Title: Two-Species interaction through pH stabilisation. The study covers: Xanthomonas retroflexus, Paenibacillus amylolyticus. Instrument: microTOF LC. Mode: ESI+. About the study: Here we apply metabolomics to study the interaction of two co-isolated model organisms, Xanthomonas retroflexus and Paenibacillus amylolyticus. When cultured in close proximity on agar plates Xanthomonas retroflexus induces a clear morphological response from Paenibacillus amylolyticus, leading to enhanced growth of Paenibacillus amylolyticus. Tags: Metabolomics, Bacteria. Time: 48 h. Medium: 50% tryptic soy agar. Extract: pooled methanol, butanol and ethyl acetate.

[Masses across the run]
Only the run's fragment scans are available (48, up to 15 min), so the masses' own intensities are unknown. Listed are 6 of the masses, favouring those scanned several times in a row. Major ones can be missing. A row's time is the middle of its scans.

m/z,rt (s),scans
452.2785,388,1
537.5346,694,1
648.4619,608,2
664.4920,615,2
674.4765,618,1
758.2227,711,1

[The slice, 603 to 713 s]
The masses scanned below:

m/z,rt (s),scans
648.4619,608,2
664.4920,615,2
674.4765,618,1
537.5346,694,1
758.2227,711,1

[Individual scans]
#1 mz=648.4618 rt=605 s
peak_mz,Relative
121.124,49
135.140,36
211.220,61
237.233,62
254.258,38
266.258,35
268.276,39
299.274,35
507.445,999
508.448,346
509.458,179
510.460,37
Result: C34H67NO8P+; most likely C34H66NO8P as [M+H]+. No structure assigned. Likely class: Glycerophospholipids. A better scan would help confirm this.
Peak formulas, by exact mass:
  507.445 C32H59O4+
  509.458 C32H61O4+

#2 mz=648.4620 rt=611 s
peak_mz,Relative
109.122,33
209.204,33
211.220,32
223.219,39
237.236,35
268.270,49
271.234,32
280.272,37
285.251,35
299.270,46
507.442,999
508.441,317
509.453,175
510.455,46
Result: C34H67NO8P+; most likely C34H66NO8P as [M+H]+. No structure assigned. Likely class: Glycerophospholipids. A better scan would help confirm this.
Peak formulas, by exact mass:
  507.442 C32H59O4+
  508.441 C31H58NO4+

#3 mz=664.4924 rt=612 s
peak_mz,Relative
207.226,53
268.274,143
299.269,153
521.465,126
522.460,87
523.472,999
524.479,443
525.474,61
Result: Ion formula C35H71NO8P+; adduct and structure open. Likely class: Glycerophospholipids.
Peak formulas, by exact mass:
  521.465 C33H61O4+
  523.472 C33H63O4+

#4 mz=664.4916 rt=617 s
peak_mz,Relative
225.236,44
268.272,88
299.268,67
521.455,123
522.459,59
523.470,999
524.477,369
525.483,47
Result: Best ion formula, uncertain: C35H71NO8P+. A better scan would help confirm this.

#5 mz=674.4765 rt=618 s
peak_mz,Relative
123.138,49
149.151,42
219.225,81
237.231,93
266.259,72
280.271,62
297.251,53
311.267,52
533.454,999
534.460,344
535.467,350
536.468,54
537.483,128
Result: Ion formula C36H69NO8P+; adduct and structure open.

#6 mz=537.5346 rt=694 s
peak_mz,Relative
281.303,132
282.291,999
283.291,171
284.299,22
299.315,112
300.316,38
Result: [M+H]+ of C34H68N2O2; a weak lead is N-[2-(hexadecanoylamino)ethyl]hexadecanamide, CCCCCCCCCCCCCCCC(=O)NCCNC(=O)CCCCCCCCCCCCCCC or something close to it.

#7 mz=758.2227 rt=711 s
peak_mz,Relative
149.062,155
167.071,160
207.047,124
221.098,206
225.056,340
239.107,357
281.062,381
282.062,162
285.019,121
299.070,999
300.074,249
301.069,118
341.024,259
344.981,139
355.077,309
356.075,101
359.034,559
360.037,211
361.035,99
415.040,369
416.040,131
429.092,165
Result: Reads as siloxane background ion. A better scan would help confirm this.

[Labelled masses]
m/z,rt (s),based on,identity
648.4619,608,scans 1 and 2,probably C34H66NO8P [M+H]+
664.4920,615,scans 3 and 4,C35H71NO8P+
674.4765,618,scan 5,C36H69NO8P+
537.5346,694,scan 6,"tentatively N-[2-(hexadecanoylamino)ethyl]hexadecanamide or an isomer, C34H68N2O2 [M+H]+, usually a lab contaminant"
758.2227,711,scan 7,probably a siloxane background ion